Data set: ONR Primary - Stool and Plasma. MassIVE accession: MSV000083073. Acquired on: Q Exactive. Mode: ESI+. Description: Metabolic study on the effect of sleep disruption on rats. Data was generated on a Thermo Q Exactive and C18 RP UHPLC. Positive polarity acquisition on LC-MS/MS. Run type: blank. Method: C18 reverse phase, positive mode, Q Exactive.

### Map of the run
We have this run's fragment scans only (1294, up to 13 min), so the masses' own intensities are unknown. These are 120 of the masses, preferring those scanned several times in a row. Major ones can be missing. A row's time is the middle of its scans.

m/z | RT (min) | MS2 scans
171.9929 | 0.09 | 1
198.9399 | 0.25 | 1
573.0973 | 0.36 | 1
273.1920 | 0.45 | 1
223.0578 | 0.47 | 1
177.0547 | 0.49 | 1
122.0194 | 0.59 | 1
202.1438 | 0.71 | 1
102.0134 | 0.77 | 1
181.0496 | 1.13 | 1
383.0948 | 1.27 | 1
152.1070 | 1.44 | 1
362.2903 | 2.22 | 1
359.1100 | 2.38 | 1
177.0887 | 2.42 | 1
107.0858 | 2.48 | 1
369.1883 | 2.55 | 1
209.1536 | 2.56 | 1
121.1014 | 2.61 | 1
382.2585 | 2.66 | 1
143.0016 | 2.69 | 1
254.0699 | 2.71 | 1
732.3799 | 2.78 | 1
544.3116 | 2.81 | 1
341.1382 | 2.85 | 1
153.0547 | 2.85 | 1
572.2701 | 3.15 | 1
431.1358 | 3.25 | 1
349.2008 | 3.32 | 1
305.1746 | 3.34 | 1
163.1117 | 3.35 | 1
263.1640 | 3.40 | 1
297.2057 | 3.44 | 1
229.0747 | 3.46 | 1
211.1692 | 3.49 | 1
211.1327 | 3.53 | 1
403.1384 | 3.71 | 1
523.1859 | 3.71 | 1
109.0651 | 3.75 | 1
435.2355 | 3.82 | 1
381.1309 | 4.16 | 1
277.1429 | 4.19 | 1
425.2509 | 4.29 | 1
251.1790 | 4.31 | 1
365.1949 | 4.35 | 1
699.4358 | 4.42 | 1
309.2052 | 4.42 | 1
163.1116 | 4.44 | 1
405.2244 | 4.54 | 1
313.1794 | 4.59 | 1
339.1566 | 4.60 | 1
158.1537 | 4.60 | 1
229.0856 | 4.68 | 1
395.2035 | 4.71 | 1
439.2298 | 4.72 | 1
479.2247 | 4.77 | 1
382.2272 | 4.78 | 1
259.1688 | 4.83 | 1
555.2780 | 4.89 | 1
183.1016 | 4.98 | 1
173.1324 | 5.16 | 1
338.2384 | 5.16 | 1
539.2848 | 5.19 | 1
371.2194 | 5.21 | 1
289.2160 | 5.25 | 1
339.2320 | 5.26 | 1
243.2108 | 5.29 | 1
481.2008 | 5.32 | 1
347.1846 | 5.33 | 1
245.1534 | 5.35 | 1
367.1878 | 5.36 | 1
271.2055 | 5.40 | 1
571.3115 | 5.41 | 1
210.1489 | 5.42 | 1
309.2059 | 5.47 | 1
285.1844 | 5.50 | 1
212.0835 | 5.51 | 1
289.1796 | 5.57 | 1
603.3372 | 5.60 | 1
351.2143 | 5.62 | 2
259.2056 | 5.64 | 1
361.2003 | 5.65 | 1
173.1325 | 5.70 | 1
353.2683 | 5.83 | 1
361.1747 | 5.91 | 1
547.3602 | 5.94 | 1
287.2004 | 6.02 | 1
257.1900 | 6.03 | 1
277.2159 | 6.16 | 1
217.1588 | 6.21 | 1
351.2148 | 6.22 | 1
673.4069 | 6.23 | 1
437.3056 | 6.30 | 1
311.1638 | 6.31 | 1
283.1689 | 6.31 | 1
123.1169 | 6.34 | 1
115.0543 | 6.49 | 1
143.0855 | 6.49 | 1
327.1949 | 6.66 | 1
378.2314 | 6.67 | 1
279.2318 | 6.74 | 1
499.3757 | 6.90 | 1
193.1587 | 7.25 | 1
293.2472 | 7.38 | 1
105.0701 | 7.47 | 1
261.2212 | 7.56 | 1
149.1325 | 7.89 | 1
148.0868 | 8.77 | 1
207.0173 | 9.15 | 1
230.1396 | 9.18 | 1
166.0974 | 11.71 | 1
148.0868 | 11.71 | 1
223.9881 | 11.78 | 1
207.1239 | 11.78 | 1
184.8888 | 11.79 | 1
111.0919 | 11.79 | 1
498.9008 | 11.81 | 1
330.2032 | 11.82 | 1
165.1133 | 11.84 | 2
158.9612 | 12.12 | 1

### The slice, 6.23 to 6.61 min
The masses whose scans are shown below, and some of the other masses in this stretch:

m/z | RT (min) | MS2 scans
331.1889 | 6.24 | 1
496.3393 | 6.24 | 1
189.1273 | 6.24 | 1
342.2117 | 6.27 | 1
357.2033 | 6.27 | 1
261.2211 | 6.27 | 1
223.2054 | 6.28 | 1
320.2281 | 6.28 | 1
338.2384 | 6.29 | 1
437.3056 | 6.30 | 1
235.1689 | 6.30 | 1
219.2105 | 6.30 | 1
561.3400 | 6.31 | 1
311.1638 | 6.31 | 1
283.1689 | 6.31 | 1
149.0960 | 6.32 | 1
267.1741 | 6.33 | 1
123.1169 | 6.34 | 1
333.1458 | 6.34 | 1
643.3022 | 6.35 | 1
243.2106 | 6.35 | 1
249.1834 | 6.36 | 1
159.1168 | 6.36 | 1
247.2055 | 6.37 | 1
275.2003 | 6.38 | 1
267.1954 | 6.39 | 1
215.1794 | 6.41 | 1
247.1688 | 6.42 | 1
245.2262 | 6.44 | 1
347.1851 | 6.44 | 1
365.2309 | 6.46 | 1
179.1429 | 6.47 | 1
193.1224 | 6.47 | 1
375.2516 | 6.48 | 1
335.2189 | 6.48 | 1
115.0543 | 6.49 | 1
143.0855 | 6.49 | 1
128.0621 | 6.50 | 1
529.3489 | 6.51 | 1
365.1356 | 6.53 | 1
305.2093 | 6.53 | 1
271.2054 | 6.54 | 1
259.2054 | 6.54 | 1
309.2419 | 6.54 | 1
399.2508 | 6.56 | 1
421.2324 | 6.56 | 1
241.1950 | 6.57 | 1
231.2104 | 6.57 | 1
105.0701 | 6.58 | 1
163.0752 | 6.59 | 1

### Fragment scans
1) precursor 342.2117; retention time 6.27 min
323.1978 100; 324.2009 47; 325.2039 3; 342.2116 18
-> Likely formula C20H30O3 ([M+Na]+, ion C20H30NaO3+). The selected precursor is its M+1 isotope peak.

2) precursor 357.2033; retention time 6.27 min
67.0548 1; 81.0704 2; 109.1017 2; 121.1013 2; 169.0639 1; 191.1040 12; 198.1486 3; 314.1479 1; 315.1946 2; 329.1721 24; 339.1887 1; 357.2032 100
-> Ion formula probably C20H30NaO4+. This scan alone may not settle the call.

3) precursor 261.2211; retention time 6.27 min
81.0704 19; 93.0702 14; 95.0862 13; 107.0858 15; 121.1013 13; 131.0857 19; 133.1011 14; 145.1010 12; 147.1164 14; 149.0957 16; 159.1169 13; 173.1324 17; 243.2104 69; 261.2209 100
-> Fragment formulas: 243.2104 C18H27+, 173.1324 C13H17+, 149.0957 C10H13O+, 131.0857 C10H11+, 107.0858 C8H11+, 81.0704 C6H9+. A weak lead: FA 18:3, C18H30O2, [M+H-H2O]+.

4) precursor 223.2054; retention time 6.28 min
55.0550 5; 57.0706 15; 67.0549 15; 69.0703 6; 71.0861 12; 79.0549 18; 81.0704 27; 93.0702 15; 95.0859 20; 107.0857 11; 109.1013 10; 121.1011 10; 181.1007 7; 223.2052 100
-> Peaks explained: 95.0859 C7H11+, 81.0704 C6H9+. Likely formula C15H26O ([M+H]+, ion C15H27O+).
Chance of each structure for C15H26O [M+H]+:
- 0.11 nerolidol, C=CC(C)(O)CCC=C(C)CCC=C(C)C
- 0.09 Bisabolol, CC(C)=CCCC(C)(O)C1CC=C(C)CC1
- 0.80 none of these

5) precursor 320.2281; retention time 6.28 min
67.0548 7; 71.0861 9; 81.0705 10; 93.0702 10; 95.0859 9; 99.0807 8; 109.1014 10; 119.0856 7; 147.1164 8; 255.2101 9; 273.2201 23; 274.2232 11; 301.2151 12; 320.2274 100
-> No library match. No formula scored well. Fragments with one fitting formula: 109.1014 C8H13+, 95.0859 C7H11+, 93.0702 C7H9+, 81.0705 C6H9+, 71.0861 C5H11+.

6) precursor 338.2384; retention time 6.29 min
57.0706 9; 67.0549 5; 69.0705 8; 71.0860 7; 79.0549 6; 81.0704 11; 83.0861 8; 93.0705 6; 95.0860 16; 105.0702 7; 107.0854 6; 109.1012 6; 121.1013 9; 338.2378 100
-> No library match. No formula scored well. Fragments with one fitting formula: 121.1013 C9H13+, 95.0860 C7H11+, 83.0861 C6H11+, 81.0704 C6H9+, 69.0705 C5H9+.

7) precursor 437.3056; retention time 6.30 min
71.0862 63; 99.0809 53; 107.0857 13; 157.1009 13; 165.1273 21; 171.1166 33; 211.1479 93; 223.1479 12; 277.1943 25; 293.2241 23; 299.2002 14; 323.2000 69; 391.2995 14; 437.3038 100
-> Assigned ions: 211.1479 C16H19+, 71.0862 C5H11+. Ion formula probably C29H41O3+.

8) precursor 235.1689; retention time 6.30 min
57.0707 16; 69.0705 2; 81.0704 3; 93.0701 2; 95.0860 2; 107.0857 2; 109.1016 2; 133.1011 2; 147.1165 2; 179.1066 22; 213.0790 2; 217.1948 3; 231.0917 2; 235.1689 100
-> Fragments: 179.1066 C11H15O2+, 95.0860 C7H11+, 81.0704 C6H9+, 57.0707 C4H9+. [M+H]+ of C15H22O2, probably 3,5-Ditert-butyl-4-hydroxybenzaldehyde, CC(C)(C)c1cc(C=O)cc(C(C)(C)C)c1O.
Chance of each structure for C15H22O2 [M+H]+:
- 0.82 3,5-Ditert-butyl-4-hydroxybenzaldehyde, CC(C)(C)c1cc(C=O)cc(C(C)(C)C)c1O
- 0.06 3,5-Di-tert-butylsalicylaldehyde, CC(C)(C)c1cc(C=O)c(O)c(C(C)(C)C)c1
- 0.12 none of these

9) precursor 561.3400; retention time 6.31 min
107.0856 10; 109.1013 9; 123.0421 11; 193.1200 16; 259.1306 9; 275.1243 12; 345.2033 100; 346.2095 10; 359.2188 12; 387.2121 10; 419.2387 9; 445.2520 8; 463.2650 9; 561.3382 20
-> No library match. No formula scored well. Fragments with one fitting formula: 109.1013 C8H13+, 107.0856 C8H11+.

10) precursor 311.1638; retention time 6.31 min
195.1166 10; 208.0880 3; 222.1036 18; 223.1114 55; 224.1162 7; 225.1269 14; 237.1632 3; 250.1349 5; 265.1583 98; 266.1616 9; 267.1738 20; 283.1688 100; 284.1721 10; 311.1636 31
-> Peaks explained: 283.1688 C19H23O2+, 265.1583 C19H21O+. Composition C20H23O3+; not identified further.

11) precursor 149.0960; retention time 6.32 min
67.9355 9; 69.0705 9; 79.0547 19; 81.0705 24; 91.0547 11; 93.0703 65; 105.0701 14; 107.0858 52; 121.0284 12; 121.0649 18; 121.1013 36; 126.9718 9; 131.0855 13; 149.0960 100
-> Fragment formulas: 107.0858 C8H11+, 93.0703 C7H9+. Composition C10H13O+; not identified further.

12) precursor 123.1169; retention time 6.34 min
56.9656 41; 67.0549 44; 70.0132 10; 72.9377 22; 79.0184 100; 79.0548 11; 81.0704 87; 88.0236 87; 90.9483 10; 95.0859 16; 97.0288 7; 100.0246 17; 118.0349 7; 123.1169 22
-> Assigned ions: 95.0859 C7H11+, 81.0704 C6H9+, 79.0548 C6H7+, 67.0549 C5H7+. Composition C9H15+; not identified further.

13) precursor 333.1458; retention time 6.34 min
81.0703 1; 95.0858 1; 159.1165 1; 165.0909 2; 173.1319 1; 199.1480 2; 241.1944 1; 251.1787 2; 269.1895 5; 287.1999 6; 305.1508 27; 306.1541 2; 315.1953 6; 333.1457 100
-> Composition C20H22NaO3+; not identified further. Another ion of the same compound would help confirm this.

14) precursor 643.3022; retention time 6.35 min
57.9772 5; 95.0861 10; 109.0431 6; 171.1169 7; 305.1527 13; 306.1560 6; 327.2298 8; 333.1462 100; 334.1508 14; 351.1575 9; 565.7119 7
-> Assigned product ions: 333.1462 C20H22NaO3+, 95.0861 C7H11+. Ion formula probably C40H44NaO6+.

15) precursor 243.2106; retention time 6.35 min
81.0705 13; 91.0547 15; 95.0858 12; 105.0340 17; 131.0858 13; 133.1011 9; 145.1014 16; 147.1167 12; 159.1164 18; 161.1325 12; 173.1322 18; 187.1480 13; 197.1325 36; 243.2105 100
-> Comes out with scan 3, and the two masses fit one molecule, C18H30O2, as [M+H-H2O]+ there and [M+H-2H2O]+ here. That would make the ion C18H27+.

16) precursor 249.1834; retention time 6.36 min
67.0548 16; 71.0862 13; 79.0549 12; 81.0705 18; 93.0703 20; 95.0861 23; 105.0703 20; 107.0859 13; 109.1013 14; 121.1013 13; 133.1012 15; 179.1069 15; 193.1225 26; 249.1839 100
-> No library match. No formula scored well. Fragments with one fitting formula: 105.0703 C8H9+, 95.0861 C7H11+, 93.0703 C7H9+, 81.0705 C6H9+, 67.0548 C5H7+.

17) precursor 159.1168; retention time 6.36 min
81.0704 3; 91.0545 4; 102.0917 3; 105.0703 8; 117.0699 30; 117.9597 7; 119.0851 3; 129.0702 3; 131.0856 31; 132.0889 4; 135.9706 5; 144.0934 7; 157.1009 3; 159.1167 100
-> Peaks explained: 131.0856 C10H11+, 129.0702 C10H9+, 119.0851 C9H11+, 117.0699 C9H9+, 105.0703 C8H9+, 91.0545 C7H7+. Composition C12H15+; not identified further.

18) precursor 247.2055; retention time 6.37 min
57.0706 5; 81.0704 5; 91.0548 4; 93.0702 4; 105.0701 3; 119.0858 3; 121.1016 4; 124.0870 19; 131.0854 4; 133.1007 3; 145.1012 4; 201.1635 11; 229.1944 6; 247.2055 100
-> Assigned ions: 201.1635 C15H21+, 145.1012 C11H13+, 131.0854 C10H11+, 91.0548 C7H7+, 81.0704 C6H9+, 57.0706 C4H9+. Composition C17H27O+; not identified further.

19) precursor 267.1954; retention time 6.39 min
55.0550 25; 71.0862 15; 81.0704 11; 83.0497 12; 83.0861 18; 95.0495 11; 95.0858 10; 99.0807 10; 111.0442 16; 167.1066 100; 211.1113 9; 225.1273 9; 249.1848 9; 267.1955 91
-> Fragments: 167.1066 C10H15O2+, 111.0442 C6H7O2+, 83.0861 C6H11+, 55.0550 C4H7+. Composition C16H27O3+; not identified further.

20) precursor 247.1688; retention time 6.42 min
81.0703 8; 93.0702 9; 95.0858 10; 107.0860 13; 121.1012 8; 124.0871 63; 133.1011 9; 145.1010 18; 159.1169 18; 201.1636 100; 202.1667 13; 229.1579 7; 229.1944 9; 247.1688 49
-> Composition C16H23O2+; not identified further.

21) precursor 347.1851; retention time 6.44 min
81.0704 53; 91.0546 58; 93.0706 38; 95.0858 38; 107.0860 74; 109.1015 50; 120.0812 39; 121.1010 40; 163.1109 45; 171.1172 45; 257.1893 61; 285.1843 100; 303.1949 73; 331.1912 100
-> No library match. No formula scored well. Precursor loses CO2 to 303.1949. Fragments with one fitting formula: 171.1172 C13H15+, 109.1015 C8H13+, 107.0860 C8H11+, 91.0546 C7H7+, 81.0704 C6H9+. Commonly read as 91.0546 (benzyl or tropylium), though other structures fit.

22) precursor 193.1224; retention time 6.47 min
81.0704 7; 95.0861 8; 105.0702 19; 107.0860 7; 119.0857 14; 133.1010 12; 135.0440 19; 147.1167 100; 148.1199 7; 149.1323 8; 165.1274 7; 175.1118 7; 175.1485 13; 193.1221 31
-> Fragments: 147.1167 C11H15+, 135.0440 C8H7O2+, 119.0857 C9H11+, 105.0702 C8H9+. Likely formula C12H16O2 ([M+H]+, ion C12H17O2+).
Chance of each structure for C12H16O2 [M+H]+:
- 0.37 Senkyunolide A, CCCCC1OC(=O)C2=C1CCC=C2
- 0.08 5-methyl-2-oxatricyclo[6.3.1.04,12]dodec-7-en-3-one, CC1CC=C2CCCC3OC(=O)C1C23
- 0.03 CCC1(C)C2OC(=O)C3C=CCCC321
- 0.52 none of these

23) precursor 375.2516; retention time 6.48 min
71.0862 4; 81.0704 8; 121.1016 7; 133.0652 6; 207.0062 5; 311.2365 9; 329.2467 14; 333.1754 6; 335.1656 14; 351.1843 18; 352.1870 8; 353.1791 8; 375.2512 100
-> Ion formula probably C21H36NaO4+. Another ion of the same compound would help confirm this.

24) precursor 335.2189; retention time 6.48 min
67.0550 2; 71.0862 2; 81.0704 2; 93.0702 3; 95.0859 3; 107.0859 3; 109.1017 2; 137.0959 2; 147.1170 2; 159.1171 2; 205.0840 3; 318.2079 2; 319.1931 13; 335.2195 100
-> Ion formula probably C18H32NaO4+. This scan alone may not settle the call.

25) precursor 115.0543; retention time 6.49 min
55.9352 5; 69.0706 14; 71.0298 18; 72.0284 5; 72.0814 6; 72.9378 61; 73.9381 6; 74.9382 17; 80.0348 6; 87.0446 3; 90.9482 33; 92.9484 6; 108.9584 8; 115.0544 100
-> Ion formula probably C9H7+. Another ion of the same compound would help confirm this. Some main peaks are unassigned, so the spectrum may be mixed.

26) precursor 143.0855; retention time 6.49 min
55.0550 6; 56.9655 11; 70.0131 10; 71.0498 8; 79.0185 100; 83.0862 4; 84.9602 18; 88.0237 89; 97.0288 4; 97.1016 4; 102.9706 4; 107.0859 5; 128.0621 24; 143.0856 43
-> Ion formula probably C11H11+. May be an in-source fragment. Some main peaks are unassigned, so the spectrum may be mixed.

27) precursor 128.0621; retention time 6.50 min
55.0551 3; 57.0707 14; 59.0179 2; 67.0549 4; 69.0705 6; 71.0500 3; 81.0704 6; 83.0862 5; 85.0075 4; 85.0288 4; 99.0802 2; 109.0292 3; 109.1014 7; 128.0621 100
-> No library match. No formula scored well.

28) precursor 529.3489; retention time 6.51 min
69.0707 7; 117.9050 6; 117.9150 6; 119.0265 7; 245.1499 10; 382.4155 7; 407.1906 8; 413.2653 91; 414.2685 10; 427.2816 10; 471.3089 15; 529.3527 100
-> Ion formula probably C30H50NaO6+. This scan alone may not settle the call.

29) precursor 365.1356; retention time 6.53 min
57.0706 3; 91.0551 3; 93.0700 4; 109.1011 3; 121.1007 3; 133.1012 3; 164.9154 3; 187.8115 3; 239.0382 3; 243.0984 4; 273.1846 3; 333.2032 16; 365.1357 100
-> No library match. No formula scored well. Fragments with one fitting formula: 133.1012 C10H13+, 109.1011 C8H13+, 93.0700 C7H9+.

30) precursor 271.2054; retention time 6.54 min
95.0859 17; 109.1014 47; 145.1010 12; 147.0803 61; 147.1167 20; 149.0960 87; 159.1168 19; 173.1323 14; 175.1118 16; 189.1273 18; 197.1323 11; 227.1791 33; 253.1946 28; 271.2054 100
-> Peaks explained: 149.0960 C10H13O+, 147.0803 C10H11O+. Composition C19H27O+; not identified further.

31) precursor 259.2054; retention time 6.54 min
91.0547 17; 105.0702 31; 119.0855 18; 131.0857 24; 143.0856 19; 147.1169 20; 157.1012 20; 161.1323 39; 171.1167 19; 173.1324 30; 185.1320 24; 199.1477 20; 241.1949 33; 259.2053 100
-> Peaks explained: 241.1949 C18H25+, 161.1323 C12H17+. Composition C18H27O+; not identified further. Class: Fatty Acyls.

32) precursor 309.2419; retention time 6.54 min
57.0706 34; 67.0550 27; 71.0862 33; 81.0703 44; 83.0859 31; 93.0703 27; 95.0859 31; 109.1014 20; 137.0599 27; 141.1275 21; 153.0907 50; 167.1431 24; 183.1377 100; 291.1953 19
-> Fragment formulas: 183.1377 C11H19O2+, 153.0907 C9H13O2+, 83.0859 C6H11+, 81.0703 C6H9+, 71.0862 C5H11+, 57.0706 C4H9+. Composition C19H33O3+; not identified further.

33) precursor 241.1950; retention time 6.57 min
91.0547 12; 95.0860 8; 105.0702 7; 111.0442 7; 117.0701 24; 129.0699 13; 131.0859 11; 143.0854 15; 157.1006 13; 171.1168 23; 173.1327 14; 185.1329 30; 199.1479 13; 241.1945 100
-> Composition C18H25+; not identified further.

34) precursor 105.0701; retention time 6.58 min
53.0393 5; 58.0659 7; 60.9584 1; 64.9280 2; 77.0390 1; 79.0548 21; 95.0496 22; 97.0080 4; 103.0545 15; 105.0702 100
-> Assigned product ions: 79.0548 C6H7+, 77.0390 C6H5+, 53.0393 C4H5+. Composition C8H9+; not identified further.

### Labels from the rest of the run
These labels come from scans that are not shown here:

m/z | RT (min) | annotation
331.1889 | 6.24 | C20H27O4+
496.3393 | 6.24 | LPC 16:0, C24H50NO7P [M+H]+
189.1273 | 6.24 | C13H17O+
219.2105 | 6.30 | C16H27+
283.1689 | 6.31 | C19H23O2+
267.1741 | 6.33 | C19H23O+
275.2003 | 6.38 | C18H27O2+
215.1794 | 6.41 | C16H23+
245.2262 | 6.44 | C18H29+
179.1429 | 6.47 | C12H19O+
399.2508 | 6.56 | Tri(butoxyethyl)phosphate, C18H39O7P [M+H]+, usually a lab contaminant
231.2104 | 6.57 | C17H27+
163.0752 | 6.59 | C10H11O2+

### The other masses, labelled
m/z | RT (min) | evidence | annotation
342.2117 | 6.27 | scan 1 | perhaps an isotope peak of C20H30NaO3+
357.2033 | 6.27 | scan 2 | tentatively C20H30NaO4+
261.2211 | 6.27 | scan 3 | tentatively FA 18:3, C18H30O2 [M+H-H2O]+
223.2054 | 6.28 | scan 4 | probably C15H26O [M+H]+
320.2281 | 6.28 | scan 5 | not assigned
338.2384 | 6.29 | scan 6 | not assigned
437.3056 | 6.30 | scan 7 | tentatively C29H41O3+
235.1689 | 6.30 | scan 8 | likely 3,5-Ditert-butyl-4-hydroxybenzaldehyde, C15H22O2 [M+H]+, usually a lab contaminant
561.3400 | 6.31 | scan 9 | not assigned
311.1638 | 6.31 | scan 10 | C20H23O3+
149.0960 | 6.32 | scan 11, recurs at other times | C10H13O+ (perhaps background, or a peak's tail)
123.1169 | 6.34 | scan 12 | probably C9H15+
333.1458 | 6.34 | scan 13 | probably C20H22NaO3+
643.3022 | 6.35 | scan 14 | tentatively C40H44NaO6+
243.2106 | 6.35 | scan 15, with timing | probably [M+H-2H2O]+ of the molecule that gives 261.2211 (tentatively FA 18:3)
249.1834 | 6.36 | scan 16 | not assigned
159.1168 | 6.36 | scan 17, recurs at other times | C12H15+ (perhaps background, or a peak's tail)
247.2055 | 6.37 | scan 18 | C17H27O+
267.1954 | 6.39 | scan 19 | C16H27O3+
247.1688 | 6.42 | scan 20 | C16H23O2+
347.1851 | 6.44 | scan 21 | not assigned
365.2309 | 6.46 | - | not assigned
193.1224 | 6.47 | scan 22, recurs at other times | probably C12H16O2 [M+H]+ (perhaps background, or a peak's tail)
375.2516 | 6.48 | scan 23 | tentatively C21H36NaO4+
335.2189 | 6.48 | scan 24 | tentatively C18H32NaO4+
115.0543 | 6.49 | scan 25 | tentatively C9H7+ (the spectrum may be mixed)
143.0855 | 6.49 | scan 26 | tentatively C11H11+ (the spectrum may be mixed)
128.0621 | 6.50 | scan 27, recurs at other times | not assigned (perhaps background, or a peak's tail)
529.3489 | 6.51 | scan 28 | tentatively C30H50NaO6+
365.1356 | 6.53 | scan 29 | not assigned
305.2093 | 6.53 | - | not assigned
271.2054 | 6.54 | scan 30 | C19H27O+
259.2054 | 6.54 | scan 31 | C18H27O+
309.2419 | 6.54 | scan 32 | C19H33O3+
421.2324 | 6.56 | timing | probably [M+Na]+ of the molecule that gives 399.2508 (Tri(butoxyethyl)phosphate), usually a lab contaminant
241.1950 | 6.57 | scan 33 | C18H25+
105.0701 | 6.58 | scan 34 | probably C8H9+

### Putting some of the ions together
- At 6.27 min, 2 masses probably come from one molecule, tentatively FA 18:3 (C18H30O2): 261.2211 [M+H-H2O]+ and 243.2106 [M+H-2H2O]+.
- At 6.56 min, 2 masses probably come from one molecule, Tri(butoxyethyl)phosphate (C18H39O7P), usually a lab contaminant: 399.2508 [M+H]+ and 421.2324 [M+Na]+.